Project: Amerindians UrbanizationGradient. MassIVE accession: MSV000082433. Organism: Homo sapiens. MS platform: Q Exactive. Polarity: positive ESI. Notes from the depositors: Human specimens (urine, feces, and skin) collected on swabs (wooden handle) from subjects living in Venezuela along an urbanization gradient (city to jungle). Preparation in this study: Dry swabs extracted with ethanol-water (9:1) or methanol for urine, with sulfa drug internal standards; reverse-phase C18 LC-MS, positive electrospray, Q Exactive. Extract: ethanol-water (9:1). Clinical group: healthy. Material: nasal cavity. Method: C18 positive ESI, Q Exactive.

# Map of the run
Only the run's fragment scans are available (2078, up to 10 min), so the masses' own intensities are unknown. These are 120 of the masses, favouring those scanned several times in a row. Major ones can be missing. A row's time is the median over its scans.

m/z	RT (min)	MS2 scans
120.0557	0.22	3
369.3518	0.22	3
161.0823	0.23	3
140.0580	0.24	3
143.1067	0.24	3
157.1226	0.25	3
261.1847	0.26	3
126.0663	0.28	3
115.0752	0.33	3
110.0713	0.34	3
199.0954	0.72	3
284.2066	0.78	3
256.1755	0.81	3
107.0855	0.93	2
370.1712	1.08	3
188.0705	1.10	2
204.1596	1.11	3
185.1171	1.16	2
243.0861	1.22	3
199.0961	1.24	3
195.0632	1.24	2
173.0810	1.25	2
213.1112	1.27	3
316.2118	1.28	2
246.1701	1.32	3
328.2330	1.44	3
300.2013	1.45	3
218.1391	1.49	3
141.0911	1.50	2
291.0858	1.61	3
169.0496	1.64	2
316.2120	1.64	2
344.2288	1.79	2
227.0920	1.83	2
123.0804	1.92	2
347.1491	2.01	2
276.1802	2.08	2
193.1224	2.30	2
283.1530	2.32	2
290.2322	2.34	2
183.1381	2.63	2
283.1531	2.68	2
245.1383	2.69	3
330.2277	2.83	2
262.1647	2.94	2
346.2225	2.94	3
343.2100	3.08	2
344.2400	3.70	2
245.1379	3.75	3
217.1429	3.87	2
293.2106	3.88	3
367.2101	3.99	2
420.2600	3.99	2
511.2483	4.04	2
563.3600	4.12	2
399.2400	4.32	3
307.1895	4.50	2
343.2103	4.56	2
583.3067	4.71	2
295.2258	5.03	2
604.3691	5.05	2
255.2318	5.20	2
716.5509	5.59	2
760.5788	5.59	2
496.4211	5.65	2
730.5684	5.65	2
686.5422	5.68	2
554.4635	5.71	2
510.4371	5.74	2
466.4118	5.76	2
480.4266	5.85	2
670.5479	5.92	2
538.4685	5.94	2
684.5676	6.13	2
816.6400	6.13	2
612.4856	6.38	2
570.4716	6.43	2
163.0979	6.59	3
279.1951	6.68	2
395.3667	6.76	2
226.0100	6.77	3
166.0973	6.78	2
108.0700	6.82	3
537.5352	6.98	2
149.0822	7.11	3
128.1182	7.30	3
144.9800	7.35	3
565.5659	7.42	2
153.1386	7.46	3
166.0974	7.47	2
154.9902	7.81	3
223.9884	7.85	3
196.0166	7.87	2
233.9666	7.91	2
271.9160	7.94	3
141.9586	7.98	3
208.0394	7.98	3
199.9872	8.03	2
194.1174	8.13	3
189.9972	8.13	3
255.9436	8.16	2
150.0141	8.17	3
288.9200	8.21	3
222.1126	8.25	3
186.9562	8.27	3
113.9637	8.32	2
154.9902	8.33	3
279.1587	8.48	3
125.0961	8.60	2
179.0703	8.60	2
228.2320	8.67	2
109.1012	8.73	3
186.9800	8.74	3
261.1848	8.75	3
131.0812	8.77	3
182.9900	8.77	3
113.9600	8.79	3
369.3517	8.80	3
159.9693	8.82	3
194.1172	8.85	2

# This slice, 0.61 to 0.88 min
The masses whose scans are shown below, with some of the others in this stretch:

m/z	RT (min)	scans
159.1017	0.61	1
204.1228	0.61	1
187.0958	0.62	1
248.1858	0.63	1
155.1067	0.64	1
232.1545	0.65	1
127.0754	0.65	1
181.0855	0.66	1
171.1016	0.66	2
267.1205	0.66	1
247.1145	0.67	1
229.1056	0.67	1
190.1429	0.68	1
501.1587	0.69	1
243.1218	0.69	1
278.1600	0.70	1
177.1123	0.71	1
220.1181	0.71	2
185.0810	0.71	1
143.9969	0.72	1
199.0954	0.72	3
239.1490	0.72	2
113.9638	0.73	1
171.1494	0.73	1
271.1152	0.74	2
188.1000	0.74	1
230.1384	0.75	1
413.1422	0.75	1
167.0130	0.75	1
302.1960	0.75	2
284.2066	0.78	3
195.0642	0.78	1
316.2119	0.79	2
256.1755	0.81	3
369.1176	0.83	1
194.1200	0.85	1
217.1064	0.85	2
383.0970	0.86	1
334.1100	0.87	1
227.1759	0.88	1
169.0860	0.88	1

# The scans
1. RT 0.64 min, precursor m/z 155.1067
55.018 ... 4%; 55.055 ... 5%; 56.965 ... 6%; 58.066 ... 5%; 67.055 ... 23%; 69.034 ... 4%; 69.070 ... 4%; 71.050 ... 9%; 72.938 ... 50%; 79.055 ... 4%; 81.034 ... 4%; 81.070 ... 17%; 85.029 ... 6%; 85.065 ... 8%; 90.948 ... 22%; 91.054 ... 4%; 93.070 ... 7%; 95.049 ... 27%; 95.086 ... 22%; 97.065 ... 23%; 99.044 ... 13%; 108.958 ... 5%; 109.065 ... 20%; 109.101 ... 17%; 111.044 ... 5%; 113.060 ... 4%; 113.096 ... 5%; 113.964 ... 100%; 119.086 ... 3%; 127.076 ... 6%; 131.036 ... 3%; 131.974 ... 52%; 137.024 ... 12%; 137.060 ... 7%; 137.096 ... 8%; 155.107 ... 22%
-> Losses from the precursor: CH2O2 to 109.101, C2H6O to 109.065, C4H8 to 99.044, C2H4O2 to 95.086. Assigned ions: 97.065 C6H9O+, 95.086 C7H11+, 95.049 C6H7O+, 67.055 C5H7+. C9H15O2+; most likely C9H14O2 as [M+H]+. No structure assigned. Some main peaks are unassigned, so the spectrum may be mixed.

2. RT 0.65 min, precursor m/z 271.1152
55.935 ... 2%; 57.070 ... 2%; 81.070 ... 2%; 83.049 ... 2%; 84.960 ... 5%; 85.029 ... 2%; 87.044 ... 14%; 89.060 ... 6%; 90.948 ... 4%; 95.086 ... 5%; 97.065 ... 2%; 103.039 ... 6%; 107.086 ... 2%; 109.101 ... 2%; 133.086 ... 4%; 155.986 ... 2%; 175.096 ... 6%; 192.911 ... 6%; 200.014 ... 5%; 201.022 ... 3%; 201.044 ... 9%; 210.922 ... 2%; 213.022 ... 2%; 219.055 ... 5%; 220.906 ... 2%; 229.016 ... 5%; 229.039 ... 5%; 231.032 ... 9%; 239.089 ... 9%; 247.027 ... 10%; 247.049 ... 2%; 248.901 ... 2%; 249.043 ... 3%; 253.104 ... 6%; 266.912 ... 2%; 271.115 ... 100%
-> Losses from the precursor: H2O to 253.104, CH4O to 239.089. Composition C11H20NaO6+; not identified further. A better scan would help confirm this.

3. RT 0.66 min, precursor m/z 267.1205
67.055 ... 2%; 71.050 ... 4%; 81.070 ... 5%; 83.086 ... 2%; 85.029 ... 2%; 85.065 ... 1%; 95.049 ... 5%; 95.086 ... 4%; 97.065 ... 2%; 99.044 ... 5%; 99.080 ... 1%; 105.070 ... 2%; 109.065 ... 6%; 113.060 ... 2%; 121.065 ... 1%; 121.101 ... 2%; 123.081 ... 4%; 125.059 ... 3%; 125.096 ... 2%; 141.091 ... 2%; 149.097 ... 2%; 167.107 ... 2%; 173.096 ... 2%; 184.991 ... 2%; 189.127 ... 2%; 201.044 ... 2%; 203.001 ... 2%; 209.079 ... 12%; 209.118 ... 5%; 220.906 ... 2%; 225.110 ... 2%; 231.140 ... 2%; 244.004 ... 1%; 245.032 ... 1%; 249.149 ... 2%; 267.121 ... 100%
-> Losses from the precursor: C2H2O to 225.110. Peaks explained: 209.118 C12H17O3+, 209.079 C9H14NaO4+, 109.065 C7H9O+, 99.044 C5H7O2+, 95.049 C6H7O+, 81.070 C6H9+. Tentative composition C12H20NaO5+.

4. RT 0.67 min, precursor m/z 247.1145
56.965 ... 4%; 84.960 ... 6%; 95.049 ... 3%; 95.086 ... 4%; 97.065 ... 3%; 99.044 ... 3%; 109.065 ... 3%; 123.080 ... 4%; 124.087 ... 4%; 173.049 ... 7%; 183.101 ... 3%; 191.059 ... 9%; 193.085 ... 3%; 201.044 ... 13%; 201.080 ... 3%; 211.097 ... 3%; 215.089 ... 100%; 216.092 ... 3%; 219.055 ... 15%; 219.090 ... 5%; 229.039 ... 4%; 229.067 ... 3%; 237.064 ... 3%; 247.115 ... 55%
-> Losses from the precursor: CH4O to 215.089. Tentative composition C9H20NaO6+. This ion alone may not settle the call.

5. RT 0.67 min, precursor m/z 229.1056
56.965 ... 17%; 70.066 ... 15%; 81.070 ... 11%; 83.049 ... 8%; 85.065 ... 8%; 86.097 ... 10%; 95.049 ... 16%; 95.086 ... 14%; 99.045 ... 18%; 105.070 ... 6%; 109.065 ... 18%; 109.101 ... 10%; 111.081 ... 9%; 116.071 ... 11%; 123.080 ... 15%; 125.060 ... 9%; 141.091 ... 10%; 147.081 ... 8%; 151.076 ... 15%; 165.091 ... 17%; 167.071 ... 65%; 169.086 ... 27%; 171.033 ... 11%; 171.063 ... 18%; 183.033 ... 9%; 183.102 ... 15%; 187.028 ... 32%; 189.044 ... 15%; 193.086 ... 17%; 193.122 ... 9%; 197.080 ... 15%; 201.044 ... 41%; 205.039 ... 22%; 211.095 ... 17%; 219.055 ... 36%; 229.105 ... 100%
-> Losses from the precursor: H2O to 211.095, CH4O to 197.080. Small ions: 99.045 C5H7O2+, 95.086 C7H11+, 86.097 C5H12N+, 81.070 C6H9+, 70.066 C4H8N+.

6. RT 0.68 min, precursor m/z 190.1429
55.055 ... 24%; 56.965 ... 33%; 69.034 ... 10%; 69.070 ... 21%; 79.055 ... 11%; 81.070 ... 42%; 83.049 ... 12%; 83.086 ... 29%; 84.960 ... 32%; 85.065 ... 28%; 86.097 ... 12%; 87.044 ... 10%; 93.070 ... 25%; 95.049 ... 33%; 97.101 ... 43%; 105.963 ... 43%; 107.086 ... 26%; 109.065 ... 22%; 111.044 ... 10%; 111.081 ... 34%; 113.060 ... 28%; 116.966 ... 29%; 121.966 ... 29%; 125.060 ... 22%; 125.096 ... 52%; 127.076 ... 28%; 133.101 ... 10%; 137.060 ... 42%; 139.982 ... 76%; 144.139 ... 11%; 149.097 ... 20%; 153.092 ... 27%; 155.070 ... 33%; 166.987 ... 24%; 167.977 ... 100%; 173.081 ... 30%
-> Composition C9H20NO3+; not identified further. A better scan would help confirm this.

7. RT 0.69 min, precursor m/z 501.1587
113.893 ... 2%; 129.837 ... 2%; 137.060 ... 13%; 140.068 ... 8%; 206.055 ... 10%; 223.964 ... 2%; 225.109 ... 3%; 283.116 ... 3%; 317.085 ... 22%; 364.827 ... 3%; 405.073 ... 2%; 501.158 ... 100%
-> C20H30NaO13+; most likely C20H30O13 as [M+Na]+. No structure assigned. Class: Organooxygen compounds. A better scan would help confirm this.

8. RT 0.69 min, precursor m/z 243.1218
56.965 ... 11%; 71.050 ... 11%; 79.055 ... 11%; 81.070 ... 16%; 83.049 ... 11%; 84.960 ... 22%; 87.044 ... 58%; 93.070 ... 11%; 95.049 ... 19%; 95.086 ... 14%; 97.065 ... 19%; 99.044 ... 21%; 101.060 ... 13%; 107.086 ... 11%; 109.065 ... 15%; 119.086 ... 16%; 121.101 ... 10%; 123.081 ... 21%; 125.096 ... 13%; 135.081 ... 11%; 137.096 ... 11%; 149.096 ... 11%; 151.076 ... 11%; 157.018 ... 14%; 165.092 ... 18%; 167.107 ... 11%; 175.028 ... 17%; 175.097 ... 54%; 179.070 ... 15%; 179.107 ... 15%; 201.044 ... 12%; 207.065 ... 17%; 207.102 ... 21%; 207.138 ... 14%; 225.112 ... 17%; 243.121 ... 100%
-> Losses from the precursor: H2O to 225.112, CH2O2 + H2O to 179.107, C6H10O4 to 97.065, C6H10O5 to 81.070. Tentative composition C12H19O5+. A better scan would help confirm this.

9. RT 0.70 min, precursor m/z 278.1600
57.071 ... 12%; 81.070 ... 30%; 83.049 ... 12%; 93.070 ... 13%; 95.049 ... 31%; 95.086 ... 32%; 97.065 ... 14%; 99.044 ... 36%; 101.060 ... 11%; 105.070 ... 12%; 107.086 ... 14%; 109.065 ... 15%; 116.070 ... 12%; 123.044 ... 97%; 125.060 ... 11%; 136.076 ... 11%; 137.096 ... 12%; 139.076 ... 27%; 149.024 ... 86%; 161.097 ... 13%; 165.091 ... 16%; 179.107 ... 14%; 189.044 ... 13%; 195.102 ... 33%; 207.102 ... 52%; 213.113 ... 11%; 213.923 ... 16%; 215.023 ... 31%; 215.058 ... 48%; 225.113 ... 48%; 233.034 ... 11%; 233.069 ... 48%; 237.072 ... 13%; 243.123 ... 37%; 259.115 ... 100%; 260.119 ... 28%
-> Losses from the precursor: H2O + NH3 to 243.123. C12H24NO6+; most likely C12H20O6 as [M+NH4]+. No structure assigned. A better scan would help confirm this.

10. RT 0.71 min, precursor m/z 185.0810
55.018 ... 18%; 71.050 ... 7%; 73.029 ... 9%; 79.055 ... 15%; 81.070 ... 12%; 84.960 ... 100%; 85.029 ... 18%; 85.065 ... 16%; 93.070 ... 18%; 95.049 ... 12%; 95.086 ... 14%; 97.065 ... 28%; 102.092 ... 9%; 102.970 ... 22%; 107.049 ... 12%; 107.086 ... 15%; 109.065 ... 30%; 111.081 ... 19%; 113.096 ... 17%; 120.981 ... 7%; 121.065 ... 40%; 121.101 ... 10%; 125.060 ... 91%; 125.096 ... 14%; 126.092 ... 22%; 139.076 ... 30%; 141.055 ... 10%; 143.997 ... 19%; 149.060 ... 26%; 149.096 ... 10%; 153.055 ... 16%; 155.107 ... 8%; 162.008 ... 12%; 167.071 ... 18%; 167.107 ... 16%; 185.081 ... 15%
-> Losses from the precursor: 2 H2O to 149.060, CH2O2 to 139.076, C2H4O2 to 125.060, CH2O2 + H2O to 121.065. Assigned product ions: 139.076 C8H11O2+, 125.060 C7H9O2+, 121.065 C8H9O+. C9H13O4+; most likely C9H12O4 as [M+H]+. No structure assigned.

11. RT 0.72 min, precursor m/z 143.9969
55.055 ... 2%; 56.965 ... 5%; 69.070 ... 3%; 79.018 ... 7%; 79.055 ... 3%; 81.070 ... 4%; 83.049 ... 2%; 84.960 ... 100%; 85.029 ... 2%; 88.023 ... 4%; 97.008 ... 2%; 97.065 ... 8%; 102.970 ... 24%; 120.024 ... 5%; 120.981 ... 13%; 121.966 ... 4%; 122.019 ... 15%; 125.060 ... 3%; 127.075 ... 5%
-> Likely inorganic or metal-containing ion.

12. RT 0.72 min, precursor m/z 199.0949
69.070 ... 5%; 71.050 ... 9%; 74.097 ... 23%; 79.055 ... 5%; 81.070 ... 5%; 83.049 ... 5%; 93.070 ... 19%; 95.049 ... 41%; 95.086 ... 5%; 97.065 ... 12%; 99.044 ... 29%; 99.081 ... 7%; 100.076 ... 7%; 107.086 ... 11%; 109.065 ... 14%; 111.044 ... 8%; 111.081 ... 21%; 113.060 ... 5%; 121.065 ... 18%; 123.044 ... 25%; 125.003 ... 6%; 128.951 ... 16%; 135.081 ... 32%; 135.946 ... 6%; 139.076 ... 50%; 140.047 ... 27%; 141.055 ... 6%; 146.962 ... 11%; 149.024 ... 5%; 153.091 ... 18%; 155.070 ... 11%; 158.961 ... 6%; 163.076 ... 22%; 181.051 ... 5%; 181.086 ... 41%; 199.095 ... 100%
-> Small ions: 107.086 C8H11+, 95.086 C7H11+, 93.070 C7H9+, 81.070 C6H9+, 71.050 C4H7O+.

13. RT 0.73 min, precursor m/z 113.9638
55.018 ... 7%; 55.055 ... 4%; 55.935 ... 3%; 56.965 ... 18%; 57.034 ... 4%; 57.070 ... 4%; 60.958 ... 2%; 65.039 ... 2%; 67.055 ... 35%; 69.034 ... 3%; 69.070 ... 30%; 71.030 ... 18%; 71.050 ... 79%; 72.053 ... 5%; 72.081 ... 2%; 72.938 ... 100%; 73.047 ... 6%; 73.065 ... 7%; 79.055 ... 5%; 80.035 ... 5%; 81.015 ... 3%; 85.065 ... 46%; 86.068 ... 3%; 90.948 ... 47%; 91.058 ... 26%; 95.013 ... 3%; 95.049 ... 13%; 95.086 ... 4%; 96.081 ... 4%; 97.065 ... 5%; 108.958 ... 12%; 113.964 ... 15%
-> No confident match or formula.

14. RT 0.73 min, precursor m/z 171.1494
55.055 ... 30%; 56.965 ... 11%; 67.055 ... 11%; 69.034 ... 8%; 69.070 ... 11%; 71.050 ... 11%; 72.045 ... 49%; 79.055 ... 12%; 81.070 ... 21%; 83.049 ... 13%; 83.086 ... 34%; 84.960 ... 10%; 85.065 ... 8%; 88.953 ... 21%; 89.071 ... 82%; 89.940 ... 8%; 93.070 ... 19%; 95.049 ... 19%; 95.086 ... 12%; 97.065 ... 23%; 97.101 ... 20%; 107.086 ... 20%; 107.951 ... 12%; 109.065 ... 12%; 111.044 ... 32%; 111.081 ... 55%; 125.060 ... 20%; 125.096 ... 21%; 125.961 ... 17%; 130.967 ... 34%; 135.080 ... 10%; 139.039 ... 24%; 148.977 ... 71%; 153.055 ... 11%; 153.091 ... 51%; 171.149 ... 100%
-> C9H19N2O+; most likely C9H18N2O as [M+H]+. No structure assigned. A better scan would help confirm this.
Structure candidates for C9H18N2O [M+H]+, most likely first: 3-Cyclohexyl-1,1-dimethylurea, CN(C)C(=O)NC1CCCCC1 (11%); none of these (89%)

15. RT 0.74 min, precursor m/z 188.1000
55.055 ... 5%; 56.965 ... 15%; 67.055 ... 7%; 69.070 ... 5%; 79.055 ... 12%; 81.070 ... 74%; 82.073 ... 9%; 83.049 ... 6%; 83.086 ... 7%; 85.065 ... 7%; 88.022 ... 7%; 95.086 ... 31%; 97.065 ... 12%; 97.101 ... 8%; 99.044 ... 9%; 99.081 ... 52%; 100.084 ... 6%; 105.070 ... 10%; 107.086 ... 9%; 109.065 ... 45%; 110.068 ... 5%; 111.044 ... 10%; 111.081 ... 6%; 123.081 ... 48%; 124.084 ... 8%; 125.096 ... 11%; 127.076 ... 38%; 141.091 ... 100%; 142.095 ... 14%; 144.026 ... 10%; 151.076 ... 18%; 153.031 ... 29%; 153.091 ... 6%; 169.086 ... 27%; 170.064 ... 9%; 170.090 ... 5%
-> C9H15O4+; most likely C9H14O4 as [M+H]+. No structure assigned. What was isolated is the M+1 isotope of that ion.

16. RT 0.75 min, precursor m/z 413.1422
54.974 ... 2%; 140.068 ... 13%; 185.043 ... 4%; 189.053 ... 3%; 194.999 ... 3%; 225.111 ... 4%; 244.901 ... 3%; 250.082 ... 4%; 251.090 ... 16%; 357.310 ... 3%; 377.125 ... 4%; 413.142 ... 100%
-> Losses from the precursor: C6H10O5 to 251.090. Fragment formulas: 251.090 C11H16NaO5+, 185.043 C6H10NaO5+. C17H26NaO10+; most likely C17H26O10 as [M+Na]+. No structure assigned.
Structure candidates for C17H26O10 [M+Na]+, most likely first: COc1cc(CC(O)CO)cc(OC)c1OC1OC(CO)C(O)C(O)C1O (51%); none of these (49%)

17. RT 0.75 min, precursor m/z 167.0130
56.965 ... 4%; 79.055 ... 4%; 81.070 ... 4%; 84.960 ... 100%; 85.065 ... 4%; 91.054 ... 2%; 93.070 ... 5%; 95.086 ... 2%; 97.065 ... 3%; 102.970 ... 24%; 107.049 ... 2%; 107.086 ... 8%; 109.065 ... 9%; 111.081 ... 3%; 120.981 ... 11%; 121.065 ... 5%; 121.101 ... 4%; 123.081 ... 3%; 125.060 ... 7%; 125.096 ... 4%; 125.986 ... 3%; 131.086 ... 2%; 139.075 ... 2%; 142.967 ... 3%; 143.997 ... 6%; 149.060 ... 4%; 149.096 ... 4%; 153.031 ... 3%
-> Probably not a sample metabolite as such: calcium adduct ion, CaC5H7N2O2+.

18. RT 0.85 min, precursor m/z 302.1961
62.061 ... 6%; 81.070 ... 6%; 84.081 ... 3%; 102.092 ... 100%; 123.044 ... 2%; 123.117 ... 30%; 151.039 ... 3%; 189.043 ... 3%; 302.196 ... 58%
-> Fragments: 123.117 C9H15+, 102.092 C5H12NO+, 62.061 C2H8NO+. [M+H]+ of C15H27NO5; best candidate, uncertain: CC1(C)CC(OC(=O)CCC(=O)O)CC(C)(C)N1CCO.
Structure candidates for C15H27NO5 [M+H]+, most likely first: CC1(C)CC(OC(=O)CCC(=O)O)CC(C)(C)N1CCO (64%); CC1(C)CC(O)CC(C)(C)N1CCOC(=O)CCC(=O)O (5%); CCON1C(C)(C)CC(OC(=O)CCC(=O)O)CC1(C)C (4%); CC(O)N1C(C)(C)CC(OC(=O)CCC(=O)O)CC1(C)C (3%); none of these (24%)

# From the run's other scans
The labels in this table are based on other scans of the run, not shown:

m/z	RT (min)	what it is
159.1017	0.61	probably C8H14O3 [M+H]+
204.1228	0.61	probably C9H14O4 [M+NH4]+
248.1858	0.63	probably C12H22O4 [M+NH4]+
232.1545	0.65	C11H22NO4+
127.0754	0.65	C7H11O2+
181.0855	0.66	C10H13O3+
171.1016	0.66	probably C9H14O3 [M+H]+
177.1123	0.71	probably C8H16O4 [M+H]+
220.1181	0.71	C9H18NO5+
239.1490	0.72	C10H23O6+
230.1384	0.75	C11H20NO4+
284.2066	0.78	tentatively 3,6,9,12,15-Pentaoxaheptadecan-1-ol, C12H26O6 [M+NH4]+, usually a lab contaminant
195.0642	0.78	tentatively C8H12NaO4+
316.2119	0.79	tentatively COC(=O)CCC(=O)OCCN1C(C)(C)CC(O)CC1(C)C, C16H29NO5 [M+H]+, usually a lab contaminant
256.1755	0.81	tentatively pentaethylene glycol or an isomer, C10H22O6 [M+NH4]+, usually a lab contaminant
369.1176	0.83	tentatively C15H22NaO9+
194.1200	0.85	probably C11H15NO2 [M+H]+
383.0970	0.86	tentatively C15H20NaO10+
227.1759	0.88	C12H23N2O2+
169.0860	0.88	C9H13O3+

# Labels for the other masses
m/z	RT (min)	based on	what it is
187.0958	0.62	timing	probably [M+H]+ of the molecule that gives 204.1228 (C9H14O4)
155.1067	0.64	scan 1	probably C9H14O2 [M+H]+ (the spectrum may be mixed)
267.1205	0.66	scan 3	tentatively C12H20NaO5+
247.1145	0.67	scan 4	tentatively C9H20NaO6+
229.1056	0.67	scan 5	unknown
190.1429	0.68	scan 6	probably C9H20NO3+
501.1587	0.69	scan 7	probably C20H30O13 [M+Na]+
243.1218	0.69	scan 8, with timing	probably [M+H-H2O]+ of the molecule that gives 278.1600 (C12H20O6)
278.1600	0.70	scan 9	probably C12H20O6 [M+NH4]+
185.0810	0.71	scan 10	probably C9H12O4 [M+H]+
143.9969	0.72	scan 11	probably an inorganic or metal-containing ion
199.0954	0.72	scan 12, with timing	probably [M+Na]+ of the molecule that gives 177.1123 (C8H16O4)
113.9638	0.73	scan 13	unknown
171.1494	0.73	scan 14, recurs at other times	probably C9H18N2O [M+H]+ (perhaps background, or a peak's tail)
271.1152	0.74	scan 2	probably C11H20NaO6+
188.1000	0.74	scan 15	perhaps an isotope peak of C9H15O4+
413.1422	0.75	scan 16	probably C17H26O10 [M+Na]+
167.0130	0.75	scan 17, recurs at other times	probably a calcium adduct ion (perhaps background, or a peak's tail)
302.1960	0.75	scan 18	tentatively CC1(C)CC(OC(=O)CCC(=O)O)CC(C)(C)N1CCO, C15H27NO5 [M+H]+, usually a lab contaminant
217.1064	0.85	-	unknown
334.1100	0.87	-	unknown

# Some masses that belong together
- At 0.61 min, 2 masses probably come from one molecule, C9H14O4: 204.1228 [M+NH4]+ and 187.0958 [M+H]+.
- At 0.70 min, 2 masses probably come from one molecule, C12H20O6: 278.1600 [M+NH4]+ and 243.1218 [M+H-H2O]+.
- At 0.71 min, 2 masses probably come from one molecule, C8H16O4: 177.1123 [M+H]+ and 199.0954 [M+Na]+.